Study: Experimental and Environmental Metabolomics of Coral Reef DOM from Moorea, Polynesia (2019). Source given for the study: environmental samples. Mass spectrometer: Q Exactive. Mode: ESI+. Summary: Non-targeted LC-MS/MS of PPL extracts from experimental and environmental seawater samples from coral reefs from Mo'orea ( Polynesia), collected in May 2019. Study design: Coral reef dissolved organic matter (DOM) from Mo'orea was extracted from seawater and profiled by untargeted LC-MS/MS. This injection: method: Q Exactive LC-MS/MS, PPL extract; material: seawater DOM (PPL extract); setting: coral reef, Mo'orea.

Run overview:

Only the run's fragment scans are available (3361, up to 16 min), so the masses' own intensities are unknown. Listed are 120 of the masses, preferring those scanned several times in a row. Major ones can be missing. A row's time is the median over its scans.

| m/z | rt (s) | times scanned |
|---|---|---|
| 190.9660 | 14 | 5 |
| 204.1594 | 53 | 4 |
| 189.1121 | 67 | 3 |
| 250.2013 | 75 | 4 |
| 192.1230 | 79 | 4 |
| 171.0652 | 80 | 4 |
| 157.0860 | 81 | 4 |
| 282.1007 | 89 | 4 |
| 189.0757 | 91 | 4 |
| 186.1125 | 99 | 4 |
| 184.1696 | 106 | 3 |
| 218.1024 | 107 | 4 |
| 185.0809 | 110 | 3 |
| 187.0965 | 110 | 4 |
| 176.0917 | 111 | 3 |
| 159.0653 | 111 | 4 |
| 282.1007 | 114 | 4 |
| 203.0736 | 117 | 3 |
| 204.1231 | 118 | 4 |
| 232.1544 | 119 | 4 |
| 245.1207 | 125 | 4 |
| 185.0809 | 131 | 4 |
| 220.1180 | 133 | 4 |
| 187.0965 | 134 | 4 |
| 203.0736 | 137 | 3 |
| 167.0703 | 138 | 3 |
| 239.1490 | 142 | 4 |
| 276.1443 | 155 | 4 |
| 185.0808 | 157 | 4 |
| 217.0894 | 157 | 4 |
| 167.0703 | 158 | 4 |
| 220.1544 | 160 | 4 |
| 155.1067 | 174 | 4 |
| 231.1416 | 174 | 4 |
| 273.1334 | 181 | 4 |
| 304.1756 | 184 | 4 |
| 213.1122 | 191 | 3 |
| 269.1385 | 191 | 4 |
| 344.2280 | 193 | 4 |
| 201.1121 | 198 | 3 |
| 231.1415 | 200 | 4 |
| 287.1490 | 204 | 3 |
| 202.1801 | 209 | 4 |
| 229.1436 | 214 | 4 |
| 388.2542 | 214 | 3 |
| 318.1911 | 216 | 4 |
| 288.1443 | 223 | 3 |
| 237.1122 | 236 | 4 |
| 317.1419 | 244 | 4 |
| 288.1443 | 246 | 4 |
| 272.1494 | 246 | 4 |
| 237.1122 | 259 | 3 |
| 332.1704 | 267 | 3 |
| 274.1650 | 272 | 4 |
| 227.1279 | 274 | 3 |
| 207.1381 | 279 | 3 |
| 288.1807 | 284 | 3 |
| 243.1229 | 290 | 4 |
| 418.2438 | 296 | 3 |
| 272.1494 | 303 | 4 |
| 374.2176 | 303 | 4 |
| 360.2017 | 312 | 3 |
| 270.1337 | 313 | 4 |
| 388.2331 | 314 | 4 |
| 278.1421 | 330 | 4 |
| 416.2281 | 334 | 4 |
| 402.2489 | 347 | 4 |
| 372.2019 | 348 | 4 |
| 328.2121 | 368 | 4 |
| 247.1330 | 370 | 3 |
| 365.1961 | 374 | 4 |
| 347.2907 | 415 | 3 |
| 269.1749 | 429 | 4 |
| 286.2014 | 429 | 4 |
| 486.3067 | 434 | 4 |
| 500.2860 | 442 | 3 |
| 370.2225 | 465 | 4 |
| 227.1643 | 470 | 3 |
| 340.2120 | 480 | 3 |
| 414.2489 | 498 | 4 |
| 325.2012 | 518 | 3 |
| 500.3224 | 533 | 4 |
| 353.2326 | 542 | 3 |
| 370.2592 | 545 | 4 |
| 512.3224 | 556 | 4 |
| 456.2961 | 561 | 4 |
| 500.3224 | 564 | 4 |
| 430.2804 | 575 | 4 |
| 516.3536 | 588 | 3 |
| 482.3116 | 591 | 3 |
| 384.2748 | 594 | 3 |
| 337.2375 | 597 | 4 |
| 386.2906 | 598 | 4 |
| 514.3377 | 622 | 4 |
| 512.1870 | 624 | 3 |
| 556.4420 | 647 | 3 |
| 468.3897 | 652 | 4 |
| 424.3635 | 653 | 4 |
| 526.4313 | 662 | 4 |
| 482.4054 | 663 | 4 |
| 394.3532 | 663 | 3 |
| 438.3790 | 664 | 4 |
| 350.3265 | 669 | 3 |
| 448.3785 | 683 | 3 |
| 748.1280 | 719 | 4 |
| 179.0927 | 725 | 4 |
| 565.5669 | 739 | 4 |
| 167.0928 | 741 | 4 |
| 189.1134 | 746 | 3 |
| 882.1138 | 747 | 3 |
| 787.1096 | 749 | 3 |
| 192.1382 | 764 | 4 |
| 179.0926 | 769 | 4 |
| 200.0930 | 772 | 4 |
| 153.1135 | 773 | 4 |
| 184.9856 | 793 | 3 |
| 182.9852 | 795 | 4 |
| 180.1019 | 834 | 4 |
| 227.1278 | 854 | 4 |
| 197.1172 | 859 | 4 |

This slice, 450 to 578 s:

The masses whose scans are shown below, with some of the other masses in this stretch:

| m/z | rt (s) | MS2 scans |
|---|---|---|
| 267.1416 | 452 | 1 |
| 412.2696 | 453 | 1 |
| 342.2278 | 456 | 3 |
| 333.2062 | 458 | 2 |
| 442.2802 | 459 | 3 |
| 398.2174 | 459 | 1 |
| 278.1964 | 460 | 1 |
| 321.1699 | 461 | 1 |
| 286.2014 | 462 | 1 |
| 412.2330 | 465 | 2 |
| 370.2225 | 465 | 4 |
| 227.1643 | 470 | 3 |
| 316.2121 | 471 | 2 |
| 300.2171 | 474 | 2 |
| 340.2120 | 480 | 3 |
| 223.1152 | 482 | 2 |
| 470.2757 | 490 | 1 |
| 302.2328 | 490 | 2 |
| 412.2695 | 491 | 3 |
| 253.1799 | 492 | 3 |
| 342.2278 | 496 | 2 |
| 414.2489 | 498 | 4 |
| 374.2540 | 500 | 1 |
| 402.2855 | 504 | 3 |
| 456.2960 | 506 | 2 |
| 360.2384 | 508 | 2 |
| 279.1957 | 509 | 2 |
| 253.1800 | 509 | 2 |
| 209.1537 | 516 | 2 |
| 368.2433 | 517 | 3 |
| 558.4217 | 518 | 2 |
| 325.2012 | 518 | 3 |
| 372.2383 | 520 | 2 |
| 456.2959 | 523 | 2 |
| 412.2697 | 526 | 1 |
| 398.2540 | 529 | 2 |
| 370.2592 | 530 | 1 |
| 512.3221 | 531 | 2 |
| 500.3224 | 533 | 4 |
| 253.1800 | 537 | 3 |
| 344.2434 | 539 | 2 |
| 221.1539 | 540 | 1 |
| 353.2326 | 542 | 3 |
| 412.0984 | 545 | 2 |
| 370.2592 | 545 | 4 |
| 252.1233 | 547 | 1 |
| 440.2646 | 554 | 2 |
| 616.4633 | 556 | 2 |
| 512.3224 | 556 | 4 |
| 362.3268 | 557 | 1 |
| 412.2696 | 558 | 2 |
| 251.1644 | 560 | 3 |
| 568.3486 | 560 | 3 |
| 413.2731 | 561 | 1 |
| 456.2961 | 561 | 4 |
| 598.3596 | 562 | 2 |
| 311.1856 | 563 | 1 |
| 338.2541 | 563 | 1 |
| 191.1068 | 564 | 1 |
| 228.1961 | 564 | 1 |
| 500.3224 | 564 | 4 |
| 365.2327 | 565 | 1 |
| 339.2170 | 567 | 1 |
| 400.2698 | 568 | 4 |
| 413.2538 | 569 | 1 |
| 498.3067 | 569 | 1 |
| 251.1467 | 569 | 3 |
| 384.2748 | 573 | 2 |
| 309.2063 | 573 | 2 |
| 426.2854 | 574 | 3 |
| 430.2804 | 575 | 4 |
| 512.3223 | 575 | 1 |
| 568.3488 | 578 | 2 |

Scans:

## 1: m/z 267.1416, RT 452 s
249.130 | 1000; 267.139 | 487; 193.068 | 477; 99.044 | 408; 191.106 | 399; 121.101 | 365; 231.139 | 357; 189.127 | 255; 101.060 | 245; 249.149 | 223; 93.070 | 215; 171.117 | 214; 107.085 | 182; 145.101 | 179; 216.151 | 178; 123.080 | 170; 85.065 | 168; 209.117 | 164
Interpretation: Best ion formula, uncertain: C15H23O2S+.
Peaks:
  85.065 C5H9O+
  93.070 C7H9+
  99.044 C5H7O2+
  101.060 C5H9O2+
  107.085 C8H11+
  171.117 C13H15+
  189.127 C13H17O+ (loss of C2H6OS)
  191.106 C12H15O2+ (loss of C3H8S)
  193.068 C11H13OS+ (loss of C4H10O)
  216.151 C15H20O+•
  231.139 C15H19O2+
  249.130 C15H21OS+ (loss of H2O)
  267.139 C15H23O2S+ (precursor)

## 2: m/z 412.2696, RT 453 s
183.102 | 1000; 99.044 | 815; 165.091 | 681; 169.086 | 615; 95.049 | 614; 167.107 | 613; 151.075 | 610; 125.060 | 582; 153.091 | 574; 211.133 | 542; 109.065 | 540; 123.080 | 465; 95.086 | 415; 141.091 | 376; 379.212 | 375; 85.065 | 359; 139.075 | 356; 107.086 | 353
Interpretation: Likely formula C22H34O6 ([M+NH4]+, ion C22H38NO6+).
Peaks:
  85.065 C5H9O+
  95.049 C6H7O+
  95.086 C7H11+
  99.044 C5H7O2+
  107.086 C8H11+
  109.065 C7H9O+
  141.091 C8H13O2+
  151.075 C9H11O2+
  169.086 C9H13O3+
  183.102 C10H15O3+
  211.133 C12H19O3+

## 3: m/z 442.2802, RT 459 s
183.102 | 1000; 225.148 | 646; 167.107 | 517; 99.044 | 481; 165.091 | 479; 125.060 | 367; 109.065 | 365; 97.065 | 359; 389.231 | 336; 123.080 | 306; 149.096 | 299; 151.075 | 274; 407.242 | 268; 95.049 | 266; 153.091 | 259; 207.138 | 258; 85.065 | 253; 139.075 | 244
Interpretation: Likely formula C23H36O7 ([M+NH4]+, ion C23H40NO7+).
Peaks:
  85.065 C5H9O+
  95.049 C6H7O+
  97.065 C6H9O+
  99.044 C5H7O2+
  109.065 C7H9O+
  151.075 C9H11O2+
  183.102 C10H15O3+
  207.138 C13H19O2+
  225.148 C13H21O3+
  407.242 C23H35O6+ (loss of H2O + NH3)

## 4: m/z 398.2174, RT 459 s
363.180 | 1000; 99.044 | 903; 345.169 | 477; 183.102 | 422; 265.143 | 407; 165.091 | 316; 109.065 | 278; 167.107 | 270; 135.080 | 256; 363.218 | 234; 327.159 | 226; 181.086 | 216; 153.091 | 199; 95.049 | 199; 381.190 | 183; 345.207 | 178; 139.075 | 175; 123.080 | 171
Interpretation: Likely formula C20H28O7 ([M+NH4]+, ion C20H32NO7+).
Peaks:
  95.049 C6H7O+
  99.044 C5H7O2+
  109.065 C7H9O+
  181.086 C10H13O3+
  183.102 C10H15O3+
  265.143 C15H21O4+
  327.159 C20H23O4+
  345.169 C20H25O5+ (loss of 2 H2O + NH3)
  363.180 C20H27O6+ (loss of H2O + NH3)
  381.190 C20H29O7+ (loss of NH3)

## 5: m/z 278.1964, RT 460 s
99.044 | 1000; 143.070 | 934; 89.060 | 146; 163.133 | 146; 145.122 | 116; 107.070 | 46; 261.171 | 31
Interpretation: Likely formula C13H24O5 ([M+NH4]+, ion C13H28NO5+).
Peaks:
  89.060 C4H9O2+
  99.044 C5H7O2+
  107.070 C4H11O3+
  143.070 C7H11O3+
  145.122 C8H17O2+
  163.133 C8H19O3+
Chance of each structure for C13H24O5 [M+NH4]+:
  0.40 2-(2-butoxyethoxy)ethyl 4-oxopentanoate, CCCCOCCOCCOC(=O)CCC(C)=O
  0.60 other

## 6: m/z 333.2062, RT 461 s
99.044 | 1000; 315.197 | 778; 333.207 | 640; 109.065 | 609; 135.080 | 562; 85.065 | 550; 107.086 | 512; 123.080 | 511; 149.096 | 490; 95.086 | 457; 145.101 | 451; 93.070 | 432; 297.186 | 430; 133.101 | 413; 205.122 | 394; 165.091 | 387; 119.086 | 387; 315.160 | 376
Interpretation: The ion is C20H29O4+.
Peaks:
  85.065 C5H9O+
  93.070 C7H9+
  95.086 C7H11+
  99.044 C5H7O2+
  107.086 C8H11+
  109.065 C7H9O+
  119.086 C9H11+
  205.122 C13H17O2+
  297.186 C20H25O2+ (loss of 2 H2O)
  333.207 C20H29O4+ (precursor)

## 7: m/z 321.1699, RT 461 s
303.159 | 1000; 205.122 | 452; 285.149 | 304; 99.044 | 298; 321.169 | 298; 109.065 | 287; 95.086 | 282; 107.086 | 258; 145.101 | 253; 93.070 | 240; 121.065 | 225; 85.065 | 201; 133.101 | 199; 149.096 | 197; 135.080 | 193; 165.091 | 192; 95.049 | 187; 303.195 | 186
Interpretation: Likely formula C18H24O5 ([M+H]+, ion C18H25O5+).
Peaks:
  85.065 C5H9O+
  93.070 C7H9+
  95.049 C6H7O+
  95.086 C7H11+
  99.044 C5H7O2+
  107.086 C8H11+
  109.065 C7H9O+
  205.122 C13H17O2+
  285.149 C18H21O3+ (loss of 2 H2O)
  303.159 C18H23O4+ (loss of H2O)
  321.169 C18H25O5+ (precursor)
Chance of each structure for C18H24O5 [M+H]+:
  0.12 CC(=CC(=O)O)C=C(C)CC(C)C=CCCC1OC(=O)C1C=O (in silico)
  0.08 CC(C=CC(=O)O)=CC(C)C1OC2(C)OC(C=CC23CO3)C1C
  0.80 other

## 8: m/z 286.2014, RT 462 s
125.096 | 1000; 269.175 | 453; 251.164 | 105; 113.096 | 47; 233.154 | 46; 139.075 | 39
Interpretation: The ion is C15H28NO4+.
Peaks:
  113.096 C7H13O+
  233.154 C15H21O2+ (loss of 2 H2O + NH3)
  251.164 C15H23O3+ (loss of H2O + NH3)
  269.175 C15H25O4+ (loss of NH3)

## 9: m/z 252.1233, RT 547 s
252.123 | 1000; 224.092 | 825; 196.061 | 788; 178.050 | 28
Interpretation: [M+H]+ of C13H17NO4, probably CCOC(=O)c1cc(C(=O)OCC)c(C)nc1C. Likely class: Pyridines and derivatives.
Peaks:
  196.061 C9H10NO4+ (loss of C4H8)
  224.092 C11H14NO4+ (loss of C2H4)
  252.123 C13H18NO4+ (precursor)
Chance of each structure for C13H17NO4 [M+H]+:
  0.73 CCOC(=O)c1cc(C(=O)OCC)c(C)nc1C
  0.08 diethyl 2-ethylpyridine-3,5-dicarboxylate, CCOC(=O)c1cnc(CC)c(C(=O)OCC)c1
  0.19 other

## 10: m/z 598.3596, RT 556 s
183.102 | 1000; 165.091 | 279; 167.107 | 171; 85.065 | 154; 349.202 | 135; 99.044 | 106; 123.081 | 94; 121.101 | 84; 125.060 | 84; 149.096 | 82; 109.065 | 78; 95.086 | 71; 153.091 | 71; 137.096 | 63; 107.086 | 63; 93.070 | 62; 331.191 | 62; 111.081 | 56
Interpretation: Best ion formula, uncertain: C26H57NNaO10S+. Another ion of the same compound would help confirm this.
Peaks:
  85.065 C5H9O+
  93.070 C7H9+
  95.086 C7H11+
  99.044 C5H7O2+
  107.086 C8H11+
  109.065 C7H9O+
  111.081 C7H11O+
  183.102 C10H15O3+
  331.191 C15H32NaO4S+

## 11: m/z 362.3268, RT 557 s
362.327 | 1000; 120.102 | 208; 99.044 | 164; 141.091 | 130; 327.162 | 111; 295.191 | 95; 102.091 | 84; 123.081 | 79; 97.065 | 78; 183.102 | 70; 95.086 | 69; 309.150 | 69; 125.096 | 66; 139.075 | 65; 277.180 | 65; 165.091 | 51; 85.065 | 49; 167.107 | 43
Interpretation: Best ion formula, uncertain: C20H44NO4+.
Peaks:
  85.065 C5H9O+
  95.086 C7H11+
  97.065 C6H9O+
  99.044 C5H7O2+
  102.091 C5H12NO+
  120.102 C5H14NO2+
  141.091 C8H13O2+
  362.327 C20H44NO4+ (precursor)

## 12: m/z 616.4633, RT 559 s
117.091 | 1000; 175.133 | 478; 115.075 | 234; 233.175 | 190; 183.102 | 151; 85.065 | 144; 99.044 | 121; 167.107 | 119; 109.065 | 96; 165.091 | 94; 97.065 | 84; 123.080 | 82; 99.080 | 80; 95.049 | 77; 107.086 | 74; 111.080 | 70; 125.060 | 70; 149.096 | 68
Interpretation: Tentatively PPG (10), CC(O)COC(C)COC(C)COC(C)COC(C)COC(C)COC(C)COC(C)COC(C)COC(C)CO (C30H62O11, [M+NH4]+).
Peaks:
  85.065 C5H9O+
  95.049 C6H7O+
  97.065 C6H9O+
  99.044 C5H7O2+
  99.080 C6H11O+
  107.086 C8H11+
  109.065 C7H9O+
  111.080 C7H11O+
  115.075 C6H11O2+
  117.091 C6H13O2+
  175.133 C9H19O3+
  183.102 C10H15O3+
  233.175 C12H25O4+
Chance of each structure for C30H62O11 [M+NH4]+:
  0.65 PPG (10), CC(O)COC(C)COC(C)COC(C)COC(C)COC(C)COC(C)COC(C)COC(C)COC(C)CO
  0.07 CC(O)COC(C)COC(C)COC(C)COC(C)COCC(C)OCC(C)OCC(C)OCC(C)OCC(C)O
  0.28 other

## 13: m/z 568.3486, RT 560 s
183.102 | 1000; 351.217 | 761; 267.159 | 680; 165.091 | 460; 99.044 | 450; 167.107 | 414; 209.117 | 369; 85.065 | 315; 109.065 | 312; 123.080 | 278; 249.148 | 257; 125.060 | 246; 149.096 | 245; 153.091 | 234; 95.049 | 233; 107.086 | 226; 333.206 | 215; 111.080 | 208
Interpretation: Likely formula C30H46O9 ([M+NH4]+, ion C30H50NO9+).
Peaks:
  85.065 C5H9O+
  95.049 C6H7O+
  99.044 C5H7O2+
  107.086 C8H11+
  109.065 C7H9O+
  111.080 C7H11O+
  183.102 C10H15O3+
  209.117 C12H17O3+
  249.148 C15H21O3+
  267.159 C15H23O4+
  333.206 C20H29O4+
  351.217 C20H31O5+

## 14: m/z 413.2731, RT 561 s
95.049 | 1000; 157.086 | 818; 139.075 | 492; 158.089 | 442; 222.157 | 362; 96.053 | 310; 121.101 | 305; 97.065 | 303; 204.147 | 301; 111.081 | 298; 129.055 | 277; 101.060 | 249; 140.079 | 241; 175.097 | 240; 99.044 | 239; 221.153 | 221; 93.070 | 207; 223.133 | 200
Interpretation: Likely formula C22H34O6 ([M+NH4]+, ion C22H38NO6+). The selected precursor is its M+1 isotope peak.

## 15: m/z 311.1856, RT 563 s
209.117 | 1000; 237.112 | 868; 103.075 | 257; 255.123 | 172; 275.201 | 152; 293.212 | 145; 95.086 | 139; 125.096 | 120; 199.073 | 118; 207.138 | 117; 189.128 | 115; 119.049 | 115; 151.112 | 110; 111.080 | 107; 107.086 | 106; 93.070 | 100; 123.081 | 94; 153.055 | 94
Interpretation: Best ion formula, uncertain: C17H27O5+. This scan alone may not settle the call.
Peaks:
  93.070 C7H9+
  95.086 C7H11+
  103.075 C5H11O2+
  107.086 C8H11+
  111.080 C7H11O+
  119.049 C8H7O+
  151.112 C10H15O+
  153.055 C8H9O3+
  189.128 C13H17O+
  207.138 C13H19O2+
  209.117 C12H17O3+
  237.112 C13H17O4+ (loss of C4H10O)
  255.123 C13H19O5+ (loss of C4H8)

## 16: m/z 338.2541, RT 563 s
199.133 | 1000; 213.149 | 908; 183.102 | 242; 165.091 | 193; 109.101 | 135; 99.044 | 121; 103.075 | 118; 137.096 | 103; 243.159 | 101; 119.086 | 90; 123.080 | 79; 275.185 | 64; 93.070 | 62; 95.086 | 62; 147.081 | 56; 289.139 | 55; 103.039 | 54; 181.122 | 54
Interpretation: Likely formula C16H32O6 ([M+NH4]+, ion C16H36NO6+). Much of the strong signal is not assigned to this ion.

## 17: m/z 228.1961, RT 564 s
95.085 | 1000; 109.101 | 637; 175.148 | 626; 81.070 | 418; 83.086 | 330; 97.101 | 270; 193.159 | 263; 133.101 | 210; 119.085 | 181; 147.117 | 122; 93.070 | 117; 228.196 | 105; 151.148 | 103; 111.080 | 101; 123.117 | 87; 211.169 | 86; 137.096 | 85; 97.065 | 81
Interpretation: The ion is C13H26NO2+. Likely class: Fatty Acyls.
Peaks:
  81.070 C6H9+
  83.086 C6H11+
  93.070 C7H9+
  95.085 C7H11+
  97.065 C6H9O+
  97.101 C7H13+
  109.101 C8H13+
  111.080 C7H11O+
  119.085 C9H11+
  123.117 C9H15+
  147.117 C11H15+
  151.148 C11H19+ (loss of C2H7NO2)
  175.148 C13H19+ (loss of 2 H2O + NH3)
  193.159 C13H21O+ (loss of H2O + NH3)
  211.169 C13H23O2+ (loss of NH3)
  228.196 C13H26NO2+ (precursor)

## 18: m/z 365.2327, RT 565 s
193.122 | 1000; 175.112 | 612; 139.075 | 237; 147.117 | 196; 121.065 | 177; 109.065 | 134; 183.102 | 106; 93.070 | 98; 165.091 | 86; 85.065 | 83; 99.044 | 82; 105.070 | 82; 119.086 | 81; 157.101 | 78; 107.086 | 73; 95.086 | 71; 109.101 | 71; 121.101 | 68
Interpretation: The ion is C21H33O5+.
Peaks:
  85.065 C5H9O+
  93.070 C7H9+
  95.086 C7H11+
  99.044 C5H7O2+
  105.070 C8H9+
  107.086 C8H11+
  109.065 C7H9O+
  109.101 C8H13+
  119.086 C9H11+
  147.117 C11H15+
  157.101 C12H13+
  175.112 C12H15O+
  183.102 C10H15O3+
  193.122 C12H17O2+

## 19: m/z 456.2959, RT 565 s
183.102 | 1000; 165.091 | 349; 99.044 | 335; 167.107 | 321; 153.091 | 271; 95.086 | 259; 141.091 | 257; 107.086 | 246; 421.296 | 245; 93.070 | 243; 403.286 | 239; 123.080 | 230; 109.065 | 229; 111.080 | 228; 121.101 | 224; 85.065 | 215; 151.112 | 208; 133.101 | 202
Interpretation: Likely formula C24H38O7 ([M+NH4]+, ion C24H42NO7+).
Peaks:
  85.065 C5H9O+
  93.070 C7H9+
  95.086 C7H11+
  99.044 C5H7O2+
  107.086 C8H11+
  109.065 C7H9O+
  111.080 C7H11O+
  141.091 C8H13O2+
  151.112 C10H15O+
  183.102 C10H15O3+

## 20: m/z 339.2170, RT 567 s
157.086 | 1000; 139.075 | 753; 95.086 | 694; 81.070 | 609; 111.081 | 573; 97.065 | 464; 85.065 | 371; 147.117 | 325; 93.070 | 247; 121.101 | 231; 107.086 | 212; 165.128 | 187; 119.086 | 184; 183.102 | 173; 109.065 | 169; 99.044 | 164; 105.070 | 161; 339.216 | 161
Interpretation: The ion is C19H31O5+.
Peaks:
  81.070 C6H9+
  85.065 C5H9O+
  93.070 C7H9+
  95.086 C7H11+
  97.065 C6H9O+
  99.044 C5H7O2+
  105.070 C8H9+
  107.086 C8H11+
  109.065 C7H9O+
  111.081 C7H11O+
  119.086 C9H11+
  147.117 C11H15+
  157.086 C8H13O3+
  165.128 C11H17O+
  183.102 C10H15O3+
  339.216 C19H31O5+ (precursor)

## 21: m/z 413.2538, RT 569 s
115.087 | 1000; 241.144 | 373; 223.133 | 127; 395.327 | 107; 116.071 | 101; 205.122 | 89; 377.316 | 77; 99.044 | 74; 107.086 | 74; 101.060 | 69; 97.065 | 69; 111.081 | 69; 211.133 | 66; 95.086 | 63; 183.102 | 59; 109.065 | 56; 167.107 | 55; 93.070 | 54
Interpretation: The ion is C22H37O7+. This scan alone may not settle the call. Much of the strong signal is not assigned to this ion.

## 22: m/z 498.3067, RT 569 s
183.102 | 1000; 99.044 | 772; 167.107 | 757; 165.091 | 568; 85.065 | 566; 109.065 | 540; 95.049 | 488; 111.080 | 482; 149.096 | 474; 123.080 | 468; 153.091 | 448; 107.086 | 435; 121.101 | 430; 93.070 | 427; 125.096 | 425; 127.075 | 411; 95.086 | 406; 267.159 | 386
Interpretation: Likely formula C26H40O8 ([M+NH4]+, ion C26H44NO8+).
Peaks:
  85.065 C5H9O+
  93.070 C7H9+
  95.049 C6H7O+
  95.086 C7H11+
  99.044 C5H7O2+
  107.086 C8H11+
  109.065 C7H9O+
  111.080 C7H11O+
  183.102 C10H15O3+
  267.159 C15H23O4+

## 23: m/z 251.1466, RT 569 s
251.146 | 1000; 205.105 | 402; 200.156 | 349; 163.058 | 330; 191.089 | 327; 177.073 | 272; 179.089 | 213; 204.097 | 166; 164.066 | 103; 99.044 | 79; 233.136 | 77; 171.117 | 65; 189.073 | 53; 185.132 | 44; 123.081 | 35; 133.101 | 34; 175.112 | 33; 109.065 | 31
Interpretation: Best ion formula, uncertain: C15H23OS+.
Peaks:
  109.065 C7H9O+
  163.058 C10H11S+ (loss of C5H12O)
  164.066 C10H12S+•
  171.117 C13H15+
  175.112 C12H15O+ (loss of C3H8S)
  177.073 C11H13S+ (loss of C4H10O)
  179.089 C11H15S+ (loss of C4H8O)
  185.132 C14H17+
  189.073 C12H13S+
  191.089 C12H15S+ (loss of C3H8O)
  200.156 C15H20+•
  204.097 C13H16S+•
  205.105 C13H17S+ (loss of C2H6O)
  233.136 C15H21S+ (loss of H2O)
  251.146 C15H23OS+ (precursor)

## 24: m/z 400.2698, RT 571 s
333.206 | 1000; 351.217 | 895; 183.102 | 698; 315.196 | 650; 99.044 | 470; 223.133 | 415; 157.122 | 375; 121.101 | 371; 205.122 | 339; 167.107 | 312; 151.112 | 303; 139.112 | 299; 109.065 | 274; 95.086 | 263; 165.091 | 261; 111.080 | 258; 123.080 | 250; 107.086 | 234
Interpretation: Likely formula C21H34O6 ([M+NH4]+, ion C21H38NO6+).
Peaks:
  95.086 C7H11+
  99.044 C5H7O2+
  107.086 C8H11+
  109.065 C7H9O+
  111.080 C7H11O+
  139.112 C9H15O+
  151.112 C10H15O+
  157.122 C9H17O2+
  183.102 C10H15O3+
  205.122 C13H17O2+
  223.133 C13H19O3+
  315.196 C20H27O3+
  333.206 C20H29O4+
  351.217 C20H31O5+

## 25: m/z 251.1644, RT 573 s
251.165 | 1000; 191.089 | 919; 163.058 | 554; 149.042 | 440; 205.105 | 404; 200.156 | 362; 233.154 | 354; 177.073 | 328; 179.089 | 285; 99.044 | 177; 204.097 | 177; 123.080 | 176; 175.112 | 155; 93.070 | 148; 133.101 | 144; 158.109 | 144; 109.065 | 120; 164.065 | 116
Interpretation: Likely formula C15H22O3 ([M+H]+, ion C15H23O3+).

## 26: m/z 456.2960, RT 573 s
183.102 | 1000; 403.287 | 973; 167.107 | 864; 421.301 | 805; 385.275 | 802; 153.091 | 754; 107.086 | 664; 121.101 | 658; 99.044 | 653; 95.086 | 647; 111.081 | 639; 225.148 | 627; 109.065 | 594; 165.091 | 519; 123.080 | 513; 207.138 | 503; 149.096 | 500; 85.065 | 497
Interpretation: Likely formula C24H38O7 ([M+NH4]+, ion C24H42NO7+).
Peaks:
  85.065 C5H9O+
  95.086 C7H11+
  99.044 C5H7O2+
  107.086 C8H11+
  109.065 C7H9O+
  111.081 C7H11O+
  183.102 C10H15O3+
  207.138 C13H19O2+
  225.148 C13H21O3+

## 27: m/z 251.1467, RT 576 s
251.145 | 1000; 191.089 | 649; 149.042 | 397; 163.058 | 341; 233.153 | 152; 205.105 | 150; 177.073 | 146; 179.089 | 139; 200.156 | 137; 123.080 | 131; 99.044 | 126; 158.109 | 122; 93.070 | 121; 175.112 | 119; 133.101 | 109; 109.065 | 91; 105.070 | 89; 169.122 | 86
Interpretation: Likely formula C15H22OS ([M+H]+, ion C15H23OS+).
Peaks:
  93.070 C7H9+
  105.070 C8H9+
  109.065 C7H9O+
  149.042 C9H9S+
  158.109 C12H14+•
  163.058 C10H11S+ (loss of C5H12O)
  175.112 C12H15O+ (loss of C3H8S)
  177.073 C11H13S+ (loss of C4H10O)
  179.089 C11H15S+ (loss of C4H8O)
  191.089 C12H15S+ (loss of C3H8O)
  200.156 C15H20+•
  205.105 C13H17S+ (loss of C2H6O)
  251.145 C15H23OS+ (precursor)

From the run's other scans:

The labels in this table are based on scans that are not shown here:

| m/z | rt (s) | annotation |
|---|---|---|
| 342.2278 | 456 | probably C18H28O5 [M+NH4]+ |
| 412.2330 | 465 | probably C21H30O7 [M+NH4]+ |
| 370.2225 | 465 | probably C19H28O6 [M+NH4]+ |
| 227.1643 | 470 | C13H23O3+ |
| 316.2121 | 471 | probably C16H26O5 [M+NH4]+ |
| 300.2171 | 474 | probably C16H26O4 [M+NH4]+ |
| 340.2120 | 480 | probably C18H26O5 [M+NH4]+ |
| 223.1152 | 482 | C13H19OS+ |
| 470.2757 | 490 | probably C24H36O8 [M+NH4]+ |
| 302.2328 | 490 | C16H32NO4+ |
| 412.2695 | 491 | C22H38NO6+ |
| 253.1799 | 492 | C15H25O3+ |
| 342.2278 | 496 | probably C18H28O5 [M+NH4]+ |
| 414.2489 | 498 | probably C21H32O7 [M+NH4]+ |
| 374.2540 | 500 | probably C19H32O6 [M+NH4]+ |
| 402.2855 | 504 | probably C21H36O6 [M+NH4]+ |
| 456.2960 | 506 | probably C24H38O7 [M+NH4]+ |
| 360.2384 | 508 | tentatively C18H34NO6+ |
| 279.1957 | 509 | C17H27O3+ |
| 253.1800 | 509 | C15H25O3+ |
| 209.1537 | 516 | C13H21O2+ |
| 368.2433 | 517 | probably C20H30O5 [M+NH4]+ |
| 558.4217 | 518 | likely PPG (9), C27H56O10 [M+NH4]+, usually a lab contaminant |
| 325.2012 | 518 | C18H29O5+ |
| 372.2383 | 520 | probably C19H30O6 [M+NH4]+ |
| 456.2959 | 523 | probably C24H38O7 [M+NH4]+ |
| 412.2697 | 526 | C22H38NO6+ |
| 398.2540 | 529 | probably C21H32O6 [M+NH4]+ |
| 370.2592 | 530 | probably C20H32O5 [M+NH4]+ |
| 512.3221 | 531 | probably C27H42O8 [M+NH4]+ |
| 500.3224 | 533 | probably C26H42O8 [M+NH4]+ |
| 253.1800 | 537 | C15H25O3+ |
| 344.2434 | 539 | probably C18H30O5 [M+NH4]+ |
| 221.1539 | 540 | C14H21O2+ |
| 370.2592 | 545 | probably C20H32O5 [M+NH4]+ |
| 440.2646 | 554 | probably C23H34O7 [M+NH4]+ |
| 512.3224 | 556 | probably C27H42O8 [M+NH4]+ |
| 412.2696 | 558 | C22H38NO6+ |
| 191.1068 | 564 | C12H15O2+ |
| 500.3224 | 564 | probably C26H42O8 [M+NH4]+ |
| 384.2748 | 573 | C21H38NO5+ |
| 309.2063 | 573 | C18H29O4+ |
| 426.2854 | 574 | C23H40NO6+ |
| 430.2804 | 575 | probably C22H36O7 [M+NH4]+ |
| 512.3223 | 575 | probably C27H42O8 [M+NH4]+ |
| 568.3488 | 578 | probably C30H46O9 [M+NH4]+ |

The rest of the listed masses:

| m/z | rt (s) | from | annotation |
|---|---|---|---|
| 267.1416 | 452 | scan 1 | tentatively C15H23O2S+ |
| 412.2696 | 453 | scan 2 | probably C22H34O6 [M+NH4]+ |
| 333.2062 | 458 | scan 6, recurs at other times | C20H29O4+ (perhaps background, or a peak's tail) |
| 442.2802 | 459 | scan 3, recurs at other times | probably C23H36O7 [M+NH4]+ (perhaps background, or a peak's tail) |
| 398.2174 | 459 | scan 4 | probably C20H28O7 [M+NH4]+ |
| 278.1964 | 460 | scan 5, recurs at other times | probably C13H24O5 [M+NH4]+ (perhaps background, or a peak's tail) |
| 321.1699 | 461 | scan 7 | probably C18H24O5 [M+H]+ |
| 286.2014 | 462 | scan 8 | C15H28NO4+ |
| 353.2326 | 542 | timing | probably [M+H]+ of the molecule that gives 370.2592 (C20H32O5) |
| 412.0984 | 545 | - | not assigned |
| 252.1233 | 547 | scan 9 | likely CCOC(=O)c1cc(C(=O)OCC)c(C)nc1C, C13H17NO4 [M+H]+ |
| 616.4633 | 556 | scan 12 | tentatively PPG (10), C30H62O11 [M+NH4]+, usually a lab contaminant |
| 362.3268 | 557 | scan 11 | tentatively C20H44NO4+ |
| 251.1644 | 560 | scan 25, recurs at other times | probably C15H22O3 [M+H]+ (perhaps background, or a peak's tail) |
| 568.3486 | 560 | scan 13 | probably C30H46O9 [M+NH4]+ |
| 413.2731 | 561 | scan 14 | perhaps an isotope peak of C22H38NO6+ |
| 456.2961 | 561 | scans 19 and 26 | probably C24H38O7 [M+NH4]+ |
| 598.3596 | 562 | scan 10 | tentatively C26H57NNaO10S+ |
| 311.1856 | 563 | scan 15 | tentatively C17H27O5+ |
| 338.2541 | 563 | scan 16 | probably C16H32O6 [M+NH4]+ (the spectrum may be mixed) |
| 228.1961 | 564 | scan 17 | C13H26NO2+ |
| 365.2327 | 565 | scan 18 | C21H33O5+ |
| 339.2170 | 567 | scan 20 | C19H31O5+ |
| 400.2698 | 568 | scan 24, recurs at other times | probably C21H34O6 [M+NH4]+ (perhaps background, or a peak's tail) |
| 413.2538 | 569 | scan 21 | probably C22H37O7+ (the spectrum may be mixed) |
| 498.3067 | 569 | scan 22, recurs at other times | probably C26H40O8 [M+NH4]+ (perhaps background, or a peak's tail) |
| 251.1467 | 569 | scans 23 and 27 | probably C15H22OS [M+H]+ |

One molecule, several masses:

- At 545 s, 2 masses probably come from one molecule, C20H32O5: 370.2592 [M+NH4]+ and 353.2326 [M+H]+.